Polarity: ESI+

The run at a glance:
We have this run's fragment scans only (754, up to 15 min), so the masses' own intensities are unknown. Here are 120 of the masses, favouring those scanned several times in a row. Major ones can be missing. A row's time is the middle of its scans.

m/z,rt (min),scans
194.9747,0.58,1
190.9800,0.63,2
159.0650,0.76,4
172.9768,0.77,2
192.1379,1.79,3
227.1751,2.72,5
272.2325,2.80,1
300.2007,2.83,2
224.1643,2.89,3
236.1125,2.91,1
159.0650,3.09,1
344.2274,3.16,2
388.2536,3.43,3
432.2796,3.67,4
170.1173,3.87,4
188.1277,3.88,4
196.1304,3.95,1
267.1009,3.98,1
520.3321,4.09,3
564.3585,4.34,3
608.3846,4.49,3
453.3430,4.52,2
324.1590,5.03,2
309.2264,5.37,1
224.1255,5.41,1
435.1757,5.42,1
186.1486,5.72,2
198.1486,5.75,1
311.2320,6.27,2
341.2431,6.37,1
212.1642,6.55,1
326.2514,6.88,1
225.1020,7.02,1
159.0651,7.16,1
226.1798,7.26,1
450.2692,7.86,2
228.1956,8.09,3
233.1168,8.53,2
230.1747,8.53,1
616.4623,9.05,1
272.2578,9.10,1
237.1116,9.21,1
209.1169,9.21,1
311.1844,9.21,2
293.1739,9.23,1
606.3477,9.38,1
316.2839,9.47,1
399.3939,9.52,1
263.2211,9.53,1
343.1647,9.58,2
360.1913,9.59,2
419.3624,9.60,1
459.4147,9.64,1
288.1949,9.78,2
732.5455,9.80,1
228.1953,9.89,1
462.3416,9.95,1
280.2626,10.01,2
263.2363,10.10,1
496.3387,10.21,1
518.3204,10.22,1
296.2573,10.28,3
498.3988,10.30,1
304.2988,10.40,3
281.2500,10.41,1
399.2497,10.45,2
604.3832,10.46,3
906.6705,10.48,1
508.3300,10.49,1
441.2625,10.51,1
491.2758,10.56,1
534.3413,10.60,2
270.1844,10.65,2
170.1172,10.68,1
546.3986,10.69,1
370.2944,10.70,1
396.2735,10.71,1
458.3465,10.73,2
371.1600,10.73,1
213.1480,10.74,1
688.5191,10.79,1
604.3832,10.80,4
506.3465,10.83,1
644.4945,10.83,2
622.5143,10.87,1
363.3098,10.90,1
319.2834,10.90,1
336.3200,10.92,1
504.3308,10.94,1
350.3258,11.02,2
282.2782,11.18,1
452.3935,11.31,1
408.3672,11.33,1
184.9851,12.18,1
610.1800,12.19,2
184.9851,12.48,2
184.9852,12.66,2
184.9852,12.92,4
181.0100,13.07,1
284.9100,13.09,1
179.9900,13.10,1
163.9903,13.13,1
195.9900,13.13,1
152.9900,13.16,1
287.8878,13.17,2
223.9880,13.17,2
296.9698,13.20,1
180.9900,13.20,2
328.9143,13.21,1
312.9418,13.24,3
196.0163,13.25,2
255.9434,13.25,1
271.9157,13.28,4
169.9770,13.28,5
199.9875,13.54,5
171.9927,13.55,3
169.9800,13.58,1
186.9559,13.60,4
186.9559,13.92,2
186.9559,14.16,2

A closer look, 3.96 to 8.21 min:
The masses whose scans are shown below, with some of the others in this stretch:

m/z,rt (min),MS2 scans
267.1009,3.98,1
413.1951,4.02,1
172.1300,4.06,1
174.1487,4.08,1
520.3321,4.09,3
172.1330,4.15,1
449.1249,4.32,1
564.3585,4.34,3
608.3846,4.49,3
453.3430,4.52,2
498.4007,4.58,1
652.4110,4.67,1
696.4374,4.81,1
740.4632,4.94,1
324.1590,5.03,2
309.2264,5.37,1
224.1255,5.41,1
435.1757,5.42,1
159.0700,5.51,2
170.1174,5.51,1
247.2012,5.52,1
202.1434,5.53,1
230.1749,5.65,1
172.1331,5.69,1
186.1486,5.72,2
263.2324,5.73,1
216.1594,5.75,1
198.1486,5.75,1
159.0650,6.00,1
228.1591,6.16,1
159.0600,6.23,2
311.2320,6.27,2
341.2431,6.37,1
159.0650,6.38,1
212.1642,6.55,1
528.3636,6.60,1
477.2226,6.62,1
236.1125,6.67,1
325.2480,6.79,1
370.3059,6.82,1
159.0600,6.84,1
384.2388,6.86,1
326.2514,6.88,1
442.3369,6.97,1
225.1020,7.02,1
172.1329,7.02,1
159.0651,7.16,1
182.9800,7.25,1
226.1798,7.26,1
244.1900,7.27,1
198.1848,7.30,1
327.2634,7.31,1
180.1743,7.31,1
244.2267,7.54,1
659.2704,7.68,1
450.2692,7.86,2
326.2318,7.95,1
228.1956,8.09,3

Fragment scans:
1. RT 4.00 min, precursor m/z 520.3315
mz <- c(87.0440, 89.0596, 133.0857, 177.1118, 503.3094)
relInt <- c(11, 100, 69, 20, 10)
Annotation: C22H46O12, seen as [M+NH4]+. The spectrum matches undecaethylene glycol, OCCOCCOCCOCCOCCOCCOCCOCCOCCOCCOCCO (MSI level 2).
Annotated peaks:
  177.1118: C8H17O4+ (piece *CCOCCOCCOCCO)
  133.0857: C6H13O3+ (piece *CCOCCOCCO)
  89.0596: C4H9O2+ (piece *CCOCCO)
  87.0440: C4H7O2+

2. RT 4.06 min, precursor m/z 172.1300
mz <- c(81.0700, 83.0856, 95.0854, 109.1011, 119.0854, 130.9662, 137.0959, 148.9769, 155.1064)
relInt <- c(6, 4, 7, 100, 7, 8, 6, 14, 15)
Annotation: Ion formula C9H18NO2+; adduct and structure open.
Annotated peaks:
  155.1064: C9H15O2+ loss of NH3
  137.0959: C9H13O+ loss of H2O + NH3
  119.0854: C9H11+ loss of 2 H2O + NH3
  109.1011: C8H13+ loss of CH5NO2
  95.0854: C7H11+ loss of C2H7NO2
  83.0856: C6H11+ loss of C3H7NO2
  81.0700: C6H9+ loss of C3H9NO2

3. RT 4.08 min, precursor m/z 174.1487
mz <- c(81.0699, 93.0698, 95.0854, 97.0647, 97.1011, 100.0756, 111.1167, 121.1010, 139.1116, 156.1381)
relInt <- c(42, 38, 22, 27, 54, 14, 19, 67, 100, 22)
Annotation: Ion formula C9H20NO2+; adduct and structure open. Likely class: Fatty Acyls.
Annotated peaks:
  156.1381: C9H18NO+ loss of H2O
  139.1116: C9H15O+ loss of H2O + NH3
  121.1010: C9H13+ loss of 2 H2O + NH3
  111.1167: C8H15+ loss of CH5NO2
  100.0756: C5H10NO+ loss of C4H10O
  97.1011: C7H13+ loss of C2H7NO2
  97.0647: C6H9O+
  95.0854: C7H11+
  93.0698: C7H9+
  81.0699: C6H9+

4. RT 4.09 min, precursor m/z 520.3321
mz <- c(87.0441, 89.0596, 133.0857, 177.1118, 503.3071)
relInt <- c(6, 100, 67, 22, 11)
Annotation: [M+NH4]+ of undecaethylene glycol (C22H46O12); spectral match. OCCOCCOCCOCCOCCOCCOCCOCCOCCOCCOCCO.
Annotated peaks:
  503.3071: C22H47O12+ loss of NH3
  177.1118: C8H17O4+ (piece *CCOCCOCCOCCO)
  133.0857: C6H13O3+ (piece *CCOCCOCCO)
  89.0596: C4H9O2+ (piece *CCOCCO)
  87.0441: C4H7O2+

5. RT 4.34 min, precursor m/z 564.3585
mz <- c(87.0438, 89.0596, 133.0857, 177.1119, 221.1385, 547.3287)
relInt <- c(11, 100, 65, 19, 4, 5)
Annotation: [M+NH4]+ of dodecaethylene glycol (C24H50O13); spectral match. C(COCCOCCOCCOCCOCCOCCOCCOCCOCCO)OCCOCCO.
Annotated peaks:
  221.1385: C10H21O5+ (piece *CCOCCOCCOCCOCCO)
  177.1119: C8H17O4+ (piece *CCOCCOCCOCCO)
  133.0857: C6H13O3+ (piece *CCOCCOCCO)
  89.0596: C4H9O2+ (piece *CCOCCO)
  87.0438: C4H7O2+

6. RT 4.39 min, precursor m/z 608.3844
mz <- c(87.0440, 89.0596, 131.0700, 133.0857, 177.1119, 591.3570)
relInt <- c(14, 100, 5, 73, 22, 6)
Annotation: [M+NH4]+ of C26H54O14. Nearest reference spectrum HO-PEG13-OH, C(COCCOCCOCCOCCOCCO)OCCOCCOCCOCCOCCOCCOCCO; the fit is partial, so an isomer is as likely.
Annotated peaks:
  177.1119: C8H17O4+
  133.0857: C6H13O3+
  89.0596: C4H9O2+
  87.0440: C4H7O2+

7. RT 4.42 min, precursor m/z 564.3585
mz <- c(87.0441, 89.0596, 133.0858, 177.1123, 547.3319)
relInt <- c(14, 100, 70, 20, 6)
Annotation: C24H50O13, seen as [M+NH4]+. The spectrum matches dodecaethylene glycol, OCCOCCOCCOCCOCCOCCOCCOCCOCCOCCOCCOCCO (MSI level 2). A positional isomer or stereoisomer could give the same spectrum.
Annotated peaks:
  547.3319: C24H51O13+ loss of NH3
  177.1123: C8H17O4+ (piece *CCOCCOCCOCCO)
  133.0858: C6H13O3+ (piece *CCOCCOCCO)
  89.0596: C4H9O2+ (piece *CCOCCO)
  87.0441: C4H7O2+

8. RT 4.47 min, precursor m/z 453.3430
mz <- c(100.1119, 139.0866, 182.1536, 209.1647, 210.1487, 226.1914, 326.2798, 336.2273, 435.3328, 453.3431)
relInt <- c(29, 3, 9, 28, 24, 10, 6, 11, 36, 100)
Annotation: Ion formula C24H45N4O4+; adduct and structure open. Likely class: Lactams.
Annotated peaks:
  453.3431: precursor
  435.3328: C24H43N4O3+ loss of H2O
  336.2273: C18H30N3O3+
  326.2798: C18H36N3O2+
  226.1914: C12H24N3O+
  210.1487: C12H20NO2+
  209.1647: C12H21N2O+
  182.1536: C11H20NO+
  139.0866: C7H11N2O+
  100.1119: C6H14N+

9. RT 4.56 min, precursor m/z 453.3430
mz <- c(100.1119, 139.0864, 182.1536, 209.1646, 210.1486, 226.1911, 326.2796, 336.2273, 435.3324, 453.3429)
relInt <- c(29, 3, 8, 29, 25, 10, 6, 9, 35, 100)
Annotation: Ion formula C24H45N4O4+; adduct and structure open. Likely class: Lactams.
Annotated peaks:
  453.3429: precursor
  435.3324: C24H43N4O3+ loss of H2O
  336.2273: C18H30N3O3+
  326.2796: C18H36N3O2+
  226.1911: C12H24N3O+
  210.1486: C12H20NO2+
  209.1646: C12H21N2O+
  182.1536: C11H20NO+
  139.0864: C7H11N2O+
  100.1119: C6H14N+

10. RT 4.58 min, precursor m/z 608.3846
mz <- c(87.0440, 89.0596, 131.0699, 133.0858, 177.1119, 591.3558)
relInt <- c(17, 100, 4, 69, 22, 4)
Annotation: Level 3: C26H54O14 | [M+NH4]+ | HO-PEG13-OH or isomer | OCCOCCOCCOCCOCCOCCOCCOCCOCCOCCOCCOCCOCCO.
Annotated peaks:
  177.1119: C8H17O4+
  133.0858: C6H13O3+
  89.0596: C4H9O2+
  87.0440: C4H7O2+

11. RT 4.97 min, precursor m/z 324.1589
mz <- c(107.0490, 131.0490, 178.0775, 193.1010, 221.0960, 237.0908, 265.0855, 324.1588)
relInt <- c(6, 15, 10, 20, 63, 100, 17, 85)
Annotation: Ion formula C20H22NO3+; adduct and structure open.
Annotated peaks:
  324.1588: precursor
  265.0855: C17H13O3+ loss of C3H9N
  237.0908: C16H13O2+ loss of C4H9NO
  221.0960: C16H13O+
  193.1010: C15H13+
  131.0490: C9H7O+
  107.0490: C7H7O+

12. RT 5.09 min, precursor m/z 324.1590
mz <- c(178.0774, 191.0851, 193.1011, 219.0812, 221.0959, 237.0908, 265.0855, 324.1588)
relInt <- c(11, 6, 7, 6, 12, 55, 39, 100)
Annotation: Ion formula C20H22NO3+; adduct and structure open.
Annotated peaks:
  324.1588: precursor
  265.0855: C17H13O3+ loss of C3H9N
  237.0908: C16H13O2+ loss of C4H9NO
  221.0959: C16H13O+
  193.1011: C15H13+
  191.0851: C15H11+
  178.0774: C14H10+•

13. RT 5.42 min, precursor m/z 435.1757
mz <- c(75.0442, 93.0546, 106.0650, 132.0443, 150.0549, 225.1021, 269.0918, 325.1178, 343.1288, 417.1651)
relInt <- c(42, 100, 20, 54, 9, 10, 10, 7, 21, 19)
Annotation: C21H27N2O8+; most likely C21H26N2O8 as [M+H]+. No structure assigned. Likely class: Benzene and substituted derivatives.
Ranked candidates for C21H26N2O8 [M+H]+:
  O=C(Nc1ccc(Cc2ccc(NC(=O)OCC(O)CO)cc2)cc1)OCC(O)CO (in silico): 0.20
  O=C(Nc1ccc(Cc2ccc(NC(=O)OC(CO)CO)cc2)cc1)OC(CO)CO: 0.03
  other: 0.77
Annotated peaks:
  417.1651: C21H25N2O7+ loss of H2O
  343.1288: C18H19N2O5+ loss of C3H8O3
  325.1178: C18H17N2O4+
  269.0918: C15H13N2O3+
  225.1021: C14H13N2O+
  150.0549: C8H8NO2+
  132.0443: C8H6NO+
  106.0650: C7H8N+
  93.0546: C3H9O3+
  75.0442: C3H7O2+

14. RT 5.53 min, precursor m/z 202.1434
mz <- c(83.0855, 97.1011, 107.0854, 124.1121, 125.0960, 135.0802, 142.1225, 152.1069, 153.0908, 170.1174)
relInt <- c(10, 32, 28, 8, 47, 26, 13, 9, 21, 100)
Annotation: Ion formula C10H20NO3+; adduct and structure open.
Annotated peaks:
  170.1174: C9H16NO2+ loss of CH4O
  153.0908: C9H13O2+
  152.1069: C9H14NO+
  142.1225: C8H16NO+ loss of C2H4O2
  135.0802: C9H11O+
  125.0960: C8H13O+ loss of C2H7NO2
  124.1121: C8H14N+ loss of C2H6O3
  107.0854: C8H11+
  97.1011: C7H13+
  83.0855: C6H11+

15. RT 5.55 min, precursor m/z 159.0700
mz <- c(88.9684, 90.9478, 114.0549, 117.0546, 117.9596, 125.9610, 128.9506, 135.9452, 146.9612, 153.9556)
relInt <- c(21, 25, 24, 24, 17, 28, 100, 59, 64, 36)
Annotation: No formula scored well. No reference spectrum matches.

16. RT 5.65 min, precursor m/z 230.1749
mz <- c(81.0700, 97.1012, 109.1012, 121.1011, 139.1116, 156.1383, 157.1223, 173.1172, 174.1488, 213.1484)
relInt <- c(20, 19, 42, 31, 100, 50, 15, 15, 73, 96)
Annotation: Ion formula C12H24NO3+; adduct and structure open.
Annotated peaks:
  213.1484: C12H21O3+ loss of NH3
  174.1488: C9H20NO2+ loss of C3H4O
  173.1172: C9H17O3+ loss of C3H7N
  157.1223: C9H17O2+ loss of C3H7NO
  156.1383: C9H18NO+ loss of C3H6O2
  139.1116: C9H15O+ loss of C3H9NO2
  121.1011: C9H13+
  109.1012: C8H13+
  97.1012: C7H13+
  81.0700: C6H9+

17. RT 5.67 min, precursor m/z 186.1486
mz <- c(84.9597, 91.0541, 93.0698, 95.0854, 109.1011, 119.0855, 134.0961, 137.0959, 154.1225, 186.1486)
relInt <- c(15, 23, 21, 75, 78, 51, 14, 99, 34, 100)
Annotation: Ion formula C10H20NO2+; adduct and structure open.
Annotated peaks:
  186.1486: precursor
  154.1225: C9H16NO+ loss of CH4O
  137.0959: C9H13O+
  134.0961: C9H12N+
  119.0855: C9H11+
  109.1011: C8H13+ loss of C2H7NO2
  95.0854: C7H11+ loss of C3H9NO2
  93.0698: C7H9+
  91.0541: C7H7+

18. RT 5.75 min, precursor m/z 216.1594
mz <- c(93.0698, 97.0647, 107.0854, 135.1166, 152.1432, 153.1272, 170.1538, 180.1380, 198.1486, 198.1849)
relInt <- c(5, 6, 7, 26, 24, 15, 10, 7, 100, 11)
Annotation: C11H22NO3+; most likely C11H21NO3 as [M+H]+. No structure assigned.
Ranked candidates for C11H21NO3 [M+H]+:
  11-amino-11-oxoundecanoic acid, NC(=O)CCCCCCCCCC(=O)O (in silico): 0.19
  11-amino-2-oxoundecanoic acid, NCCCCCCCCCC(=O)C(=O)O: 0.03
  other: 0.78
Annotated peaks:
  198.1486: C11H20NO2+ loss of H2O
  180.1380: C11H18NO+ loss of 2 H2O
  170.1538: C10H20NO+ loss of CH2O2
  153.1272: C10H17O+ loss of CH5NO2
  152.1432: C10H18N+ loss of CH2O2 + H2O
  135.1166: C10H15+
  107.0854: C8H11+
  97.0647: C6H9O+
  93.0698: C7H9+

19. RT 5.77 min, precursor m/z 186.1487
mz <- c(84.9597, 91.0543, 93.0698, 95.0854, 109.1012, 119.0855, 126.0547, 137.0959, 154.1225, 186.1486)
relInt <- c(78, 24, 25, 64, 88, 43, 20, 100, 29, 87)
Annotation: C10H20NO2+; most likely C10H19NO2 as [M+H]+. No structure assigned.
Ranked candidates for C10H19NO2 [M+H]+:
  methyl 2-[1-(aminomethyl)cyclohexyl]acetate, COC(=O)CC1(CN)CCCCC1: 0.26
  other: 0.74
Annotated peaks:
  186.1486: precursor
  154.1225: C9H16NO+ loss of CH4O
  137.0959: C9H13O+
  119.0855: C9H11+
  109.1012: C8H13+ loss of C2H7NO2
  95.0854: C7H11+ loss of C3H9NO2
  93.0698: C7H9+
  91.0543: C7H7+

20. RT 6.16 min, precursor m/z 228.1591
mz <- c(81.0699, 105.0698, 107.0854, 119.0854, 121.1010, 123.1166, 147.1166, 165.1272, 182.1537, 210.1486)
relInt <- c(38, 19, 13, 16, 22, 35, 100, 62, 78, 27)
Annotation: A weak lead: FA 12:2;O2 amide, C12H21NO3, [M+H]+.
Annotated peaks:
  210.1486: C12H20NO2+ loss of H2O
  182.1537: C11H20NO+ loss of CH2O2
  165.1272: C11H17O+ loss of CH5NO2
  147.1166: C11H15+
  123.1166: C9H15+
  121.1010: C9H13+
  119.0854: C9H11+
  107.0854: C8H11+
  105.0698: C8H9+
  81.0699: C6H9+

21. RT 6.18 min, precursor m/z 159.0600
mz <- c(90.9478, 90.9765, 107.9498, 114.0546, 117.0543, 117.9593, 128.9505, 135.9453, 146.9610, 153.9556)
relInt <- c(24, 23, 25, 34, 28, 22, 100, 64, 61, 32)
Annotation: No formula scored well. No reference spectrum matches.

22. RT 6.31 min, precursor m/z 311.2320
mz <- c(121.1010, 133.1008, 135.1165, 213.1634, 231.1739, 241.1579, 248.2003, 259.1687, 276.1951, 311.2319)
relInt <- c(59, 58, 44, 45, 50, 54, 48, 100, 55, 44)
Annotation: Neutral losses: H2O + NH3 to 276.1951. Formula candidates: C17H31N2O3+ 0.83. If C17H31N2O3+: assigned ions: 276.1951 C17H26NO2+, 248.2003 C16H26NO+, 231.1739 C16H23O+, 213.1634 C16H21+, 135.1165 C10H15+, 133.1008 C10H13+, 121.1010 C9H13+. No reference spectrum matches.

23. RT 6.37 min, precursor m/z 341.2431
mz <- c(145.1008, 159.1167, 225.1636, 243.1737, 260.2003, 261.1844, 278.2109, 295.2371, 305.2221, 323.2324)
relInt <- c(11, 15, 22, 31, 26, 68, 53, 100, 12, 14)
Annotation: Ion formula C18H33N2O4+; adduct and structure open.
Annotated peaks:
  323.2324: C18H31N2O3+ loss of H2O
  305.2221: C18H29N2O2+ loss of 2 H2O
  295.2371: C17H31N2O2+ loss of CH2O2
  278.2109: C17H28NO2+ loss of CH5NO2
  261.1844: C17H25O2+
  260.2003: C17H26NO+
  243.1737: C17H23O+
  225.1636: C17H21+
  159.1167: C12H15+
  145.1008: C11H13+

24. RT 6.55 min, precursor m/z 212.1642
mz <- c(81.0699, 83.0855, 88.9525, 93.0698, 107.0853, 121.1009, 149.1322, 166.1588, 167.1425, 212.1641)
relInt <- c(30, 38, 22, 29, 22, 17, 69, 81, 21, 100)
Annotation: Ion formula C12H22NO2+; adduct and structure open.
Annotated peaks:
  212.1641: precursor
  167.1425: C11H19O+ loss of CH3NO
  166.1588: C11H20N+ loss of CH2O2
  149.1322: C11H17+ loss of CH5NO2
  121.1009: C9H13+ loss of C3H9NO2
  107.0853: C8H11+
  93.0698: C7H9+
  83.0855: C6H11+
  81.0699: C6H9+

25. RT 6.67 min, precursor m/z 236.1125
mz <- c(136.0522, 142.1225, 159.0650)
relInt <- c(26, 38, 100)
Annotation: Ion formula C9H18NO6+; adduct and structure open.
Annotated peaks:
  159.0650: C7H11O4+ loss of C2H7NO2
  136.0522: C8H8O2+•

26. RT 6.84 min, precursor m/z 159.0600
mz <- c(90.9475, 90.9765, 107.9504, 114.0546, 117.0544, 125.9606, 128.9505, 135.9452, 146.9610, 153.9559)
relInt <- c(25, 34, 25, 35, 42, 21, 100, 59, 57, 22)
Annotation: No formula scored well. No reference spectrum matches.

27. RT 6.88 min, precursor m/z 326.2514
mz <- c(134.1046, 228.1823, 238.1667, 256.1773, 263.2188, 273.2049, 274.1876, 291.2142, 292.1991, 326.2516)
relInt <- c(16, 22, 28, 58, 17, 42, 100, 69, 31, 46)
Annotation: Neutral losses: H2O + NH3 to 291.2142. No formula scored well. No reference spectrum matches.

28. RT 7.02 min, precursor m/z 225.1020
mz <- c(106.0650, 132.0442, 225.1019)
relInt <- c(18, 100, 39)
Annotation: Ion formula C14H13N2O+; adduct and structure open.
Annotated peaks:
  225.1019: precursor
  132.0442: C8H6NO+ loss of C6H7N
  106.0650: C7H8N+

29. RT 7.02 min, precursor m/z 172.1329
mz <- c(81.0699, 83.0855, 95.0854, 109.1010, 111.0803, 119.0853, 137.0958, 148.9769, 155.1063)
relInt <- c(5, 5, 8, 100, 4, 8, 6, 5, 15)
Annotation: C9H18NO2+; most likely C9H14O2 as [M+NH4]+. No structure assigned.
Annotated peaks:
  155.1063: C9H15O2+ loss of NH3
  137.0958: C9H13O+ loss of H2O + NH3
  119.0853: C9H11+ loss of 2 H2O + NH3
  111.0803: C7H11O+ loss of C2H7NO
  109.1010: C8H13+ loss of CH5NO2
  95.0854: C7H11+ loss of C2H7NO2
  83.0855: C6H11+ loss of C3H7NO2
  81.0699: C6H9+ loss of C3H9NO2

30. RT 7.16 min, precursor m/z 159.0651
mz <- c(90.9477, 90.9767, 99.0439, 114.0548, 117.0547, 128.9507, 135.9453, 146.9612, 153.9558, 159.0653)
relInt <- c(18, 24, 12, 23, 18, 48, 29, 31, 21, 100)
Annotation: Tentative composition C7H11O4+. The call may need more than this one scan. Much of the strong signal is not assigned to this ion.

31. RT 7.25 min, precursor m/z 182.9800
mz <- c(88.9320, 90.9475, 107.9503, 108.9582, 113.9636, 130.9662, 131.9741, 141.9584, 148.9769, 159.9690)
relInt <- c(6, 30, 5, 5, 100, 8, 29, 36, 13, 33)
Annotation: Likely inorganic or metal-containing ion.

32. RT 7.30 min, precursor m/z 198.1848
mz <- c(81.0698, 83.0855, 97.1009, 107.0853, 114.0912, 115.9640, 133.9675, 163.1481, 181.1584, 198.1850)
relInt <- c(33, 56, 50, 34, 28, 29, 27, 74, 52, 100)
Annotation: Ion formula C12H24NO+; adduct and structure open.
Annotated peaks:
  198.1850: precursor
  181.1584: C12H21O+ loss of NH3
  163.1481: C12H19+ loss of H2O + NH3
  114.0912: C6H12NO+ loss of C6H12
  107.0853: C8H11+
  97.1009: C7H13+
  83.0855: C6H11+
  81.0698: C6H9+

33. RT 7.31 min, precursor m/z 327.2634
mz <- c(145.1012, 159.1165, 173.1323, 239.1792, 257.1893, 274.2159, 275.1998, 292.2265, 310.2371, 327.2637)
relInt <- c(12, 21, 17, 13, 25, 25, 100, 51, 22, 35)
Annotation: Tentative composition C18H35N2O3+.
Annotated peaks:
  327.2637: precursor
  310.2371: C18H32NO3+ loss of NH3
  292.2265: C18H30NO2+ loss of H2O + NH3
  274.2159: C18H28NO+ loss of 2 H2O + NH3
  173.1323: C13H17+
  159.1165: C12H15+
  145.1012: C11H13+

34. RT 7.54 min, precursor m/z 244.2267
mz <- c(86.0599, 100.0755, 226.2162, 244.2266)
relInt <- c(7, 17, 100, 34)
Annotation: C14H30NO2+; most likely C14H29NO2 as [M+H]+. No structure assigned.
Annotated peaks:
  244.2266: precursor
  226.2162: C14H28NO+ loss of H2O
  100.0755: C5H10NO+
  86.0599: C4H8NO+

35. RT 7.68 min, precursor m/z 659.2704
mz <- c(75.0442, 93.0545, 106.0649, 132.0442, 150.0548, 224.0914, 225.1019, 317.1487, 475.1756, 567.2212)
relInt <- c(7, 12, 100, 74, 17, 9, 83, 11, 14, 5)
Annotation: C35H39N4O9+; most likely C35H38N4O9 as [M+H]+. No structure assigned.
Ranked candidates for C35H38N4O9 [M+H]+:
  O=C(Nc1ccc(Cc2ccc(NC(=O)OCC(O)CO)cc2)cc1)Nc1ccc(Cc2ccc(NC(=O)OCC(O)CO)cc2)cc1 (in silico): 0.20
  other: 0.80
Annotated peaks:
  567.2212: C32H31N4O6+ loss of C3H8O3
  475.1756: C28H27O7+
  317.1487: C17H21N2O4+
  225.1019: C14H13N2O+
  224.0914: C11H14NO4+
  150.0548: C8H8NO2+
  132.0442: C8H6NO+
  106.0649: C7H8N+
  93.0545: C3H9O3+
  75.0442: C3H7O2+

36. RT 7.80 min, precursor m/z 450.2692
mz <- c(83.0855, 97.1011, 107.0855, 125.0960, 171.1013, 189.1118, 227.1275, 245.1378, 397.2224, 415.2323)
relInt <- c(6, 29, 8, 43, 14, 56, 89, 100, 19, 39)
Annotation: Tentative composition C21H40NO9+.
Annotated peaks:
  415.2323: C21H35O8+ loss of H2O + NH3
  397.2224: C21H33O7+ loss of 2 H2O + NH3
  245.1378: C12H21O5+
  227.1275: C12H19O4+
  189.1118: C9H17O4+
  171.1013: C9H15O3+
  125.0960: C8H13O+
  107.0855: C8H11+
  97.1011: C7H13+
  83.0855: C6H11+

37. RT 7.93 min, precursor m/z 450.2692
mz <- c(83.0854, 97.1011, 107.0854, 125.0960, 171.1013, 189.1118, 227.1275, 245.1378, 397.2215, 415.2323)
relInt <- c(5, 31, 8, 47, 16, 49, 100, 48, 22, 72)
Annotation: Tentative composition C21H40NO9+.
Annotated peaks:
  415.2323: C21H35O8+ loss of H2O + NH3
  397.2215: C21H33O7+ loss of 2 H2O + NH3
  245.1378: C12H21O5+
  227.1275: C12H19O4+
  189.1118: C9H17O4+
  171.1013: C9H15O3+
  125.0960: C8H13O+
  107.0854: C8H11+
  97.1011: C7H13+
  83.0854: C6H11+

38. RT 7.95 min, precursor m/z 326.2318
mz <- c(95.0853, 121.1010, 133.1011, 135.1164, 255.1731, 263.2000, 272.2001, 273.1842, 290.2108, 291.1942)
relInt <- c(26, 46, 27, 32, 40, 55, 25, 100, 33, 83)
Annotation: Ion formula C18H32NO4+; adduct and structure open.
Annotated peaks:
  291.1942: C18H27O3+ loss of H2O + NH3
  290.2108: C18H28NO2+ loss of 2 H2O
  273.1842: C18H25O2+ loss of 2 H2O + NH3
  272.2001: C18H26NO+ loss of 3 H2O
  263.2000: C17H27O2+ loss of CH5NO2
  255.1731: C18H23O+
  135.1164: C10H15+
  133.1011: C10H13+
  121.1010: C9H13+
  95.0853: C7H11+

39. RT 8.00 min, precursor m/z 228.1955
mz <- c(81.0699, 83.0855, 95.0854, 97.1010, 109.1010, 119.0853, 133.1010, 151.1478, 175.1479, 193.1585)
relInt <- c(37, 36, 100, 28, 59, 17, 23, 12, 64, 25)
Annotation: Ion formula C13H26NO2+; adduct and structure open.
Annotated peaks:
  193.1585: C13H21O+ loss of H2O + NH3
  175.1479: C13H19+ loss of 2 H2O + NH3
  151.1478: C11H19+ loss of C2H7NO2
  133.1010: C10H13+
  119.0853: C9H11+
  109.1010: C8H13+
  97.1010: C7H13+
  95.0854: C7H11+
  83.0855: C6H11+
  81.0699: C6H9+

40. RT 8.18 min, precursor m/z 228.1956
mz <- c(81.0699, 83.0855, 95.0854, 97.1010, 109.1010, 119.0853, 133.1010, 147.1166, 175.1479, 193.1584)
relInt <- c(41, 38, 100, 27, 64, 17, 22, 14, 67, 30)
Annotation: Ion formula C13H26NO2+; adduct and structure open.
Annotated peaks:
  193.1584: C13H21O+ loss of H2O + NH3
  175.1479: C13H19+ loss of 2 H2O + NH3
  147.1166: C11H15+
  133.1010: C10H13+
  119.0853: C9H11+
  109.1010: C8H13+
  97.1010: C7H13+
  95.0854: C7H11+
  83.0855: C6H11+
  81.0699: C6H9+

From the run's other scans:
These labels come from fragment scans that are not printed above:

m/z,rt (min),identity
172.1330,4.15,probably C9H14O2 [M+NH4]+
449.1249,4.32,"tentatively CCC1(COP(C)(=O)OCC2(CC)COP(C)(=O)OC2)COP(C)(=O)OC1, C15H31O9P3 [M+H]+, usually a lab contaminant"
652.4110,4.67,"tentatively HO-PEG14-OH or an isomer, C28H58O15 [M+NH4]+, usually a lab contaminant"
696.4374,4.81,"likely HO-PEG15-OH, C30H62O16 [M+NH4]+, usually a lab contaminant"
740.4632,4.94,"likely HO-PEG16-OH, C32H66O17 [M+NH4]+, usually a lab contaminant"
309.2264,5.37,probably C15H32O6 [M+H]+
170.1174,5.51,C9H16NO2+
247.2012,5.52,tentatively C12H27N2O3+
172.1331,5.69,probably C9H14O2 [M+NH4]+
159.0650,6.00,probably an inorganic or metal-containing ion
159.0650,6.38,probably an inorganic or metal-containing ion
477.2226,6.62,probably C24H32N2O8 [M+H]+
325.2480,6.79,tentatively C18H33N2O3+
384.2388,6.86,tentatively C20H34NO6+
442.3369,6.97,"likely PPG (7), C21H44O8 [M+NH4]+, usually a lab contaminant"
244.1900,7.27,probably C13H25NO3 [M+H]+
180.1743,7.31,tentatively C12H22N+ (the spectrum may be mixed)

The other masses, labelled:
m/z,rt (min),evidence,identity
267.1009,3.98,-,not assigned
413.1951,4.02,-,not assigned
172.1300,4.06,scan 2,C9H18NO2+
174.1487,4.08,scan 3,C9H20NO2+
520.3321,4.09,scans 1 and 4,"putatively undecaethylene glycol, C22H46O12 [M+NH4]+, usually a lab contaminant"
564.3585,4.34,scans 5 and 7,"putatively dodecaethylene glycol, C24H50O13 [M+NH4]+, usually a lab contaminant"
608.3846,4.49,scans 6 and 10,"tentatively HO-PEG13-OH or an isomer, C26H54O14 [M+NH4]+, usually a lab contaminant"
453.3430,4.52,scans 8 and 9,C24H45N4O4+
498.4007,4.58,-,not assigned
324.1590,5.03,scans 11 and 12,C20H22NO3+
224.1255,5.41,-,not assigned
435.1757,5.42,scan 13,probably C21H26N2O8 [M+H]+
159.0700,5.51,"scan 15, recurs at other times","not assigned (perhaps background, or a peak's tail)"
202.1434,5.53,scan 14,C10H20NO3+
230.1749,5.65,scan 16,C12H24NO3+
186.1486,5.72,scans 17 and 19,probably C10H19NO2 [M+H]+
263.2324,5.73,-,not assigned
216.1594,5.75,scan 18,probably C11H21NO3 [M+H]+
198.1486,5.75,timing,probably [M+H-H2O]+ of the molecule that gives 216.1594 (C11H21NO3)
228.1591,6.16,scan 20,"tentatively FA 12:2;O2 amide, C12H21NO3 [M+H]+"
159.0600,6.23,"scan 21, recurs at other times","not assigned (perhaps background, or a peak's tail)"
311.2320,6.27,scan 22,not assigned
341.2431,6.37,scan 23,C18H33N2O4+
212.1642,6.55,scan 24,C12H22NO2+
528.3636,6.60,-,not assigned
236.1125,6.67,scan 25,C9H18NO6+
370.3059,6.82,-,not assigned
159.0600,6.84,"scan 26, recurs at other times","not assigned (perhaps background, or a peak's tail)"
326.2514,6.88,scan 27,not assigned
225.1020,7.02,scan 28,C14H13N2O+
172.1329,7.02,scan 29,probably C9H14O2 [M+NH4]+
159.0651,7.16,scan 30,tentatively C7H11O4+ (the spectrum may be mixed)
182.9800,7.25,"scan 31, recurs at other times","probably an inorganic or metal-containing ion (perhaps background, or a peak's tail)"
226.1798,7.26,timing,probably [M+H-H2O]+ of the molecule that gives 244.1900 (C13H25NO3)
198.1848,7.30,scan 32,C12H24NO+
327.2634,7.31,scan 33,tentatively C18H35N2O3+
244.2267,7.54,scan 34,probably C14H29NO2 [M+H]+
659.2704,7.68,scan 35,probably C35H38N4O9 [M+H]+
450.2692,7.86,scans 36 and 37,tentatively C21H40NO9+
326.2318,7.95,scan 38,C18H32NO4+
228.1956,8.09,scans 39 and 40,C13H26NO2+

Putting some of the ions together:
- At 5.75 min, 2 masses probably come from one molecule, C11H21NO3: 216.1594 [M+H]+ and 198.1486 [M+H-H2O]+.
- At 7.27 min, 2 masses probably come from one molecule, C13H25NO3: 244.1900 [M+H]+ and 226.1798 [M+H-H2O]+.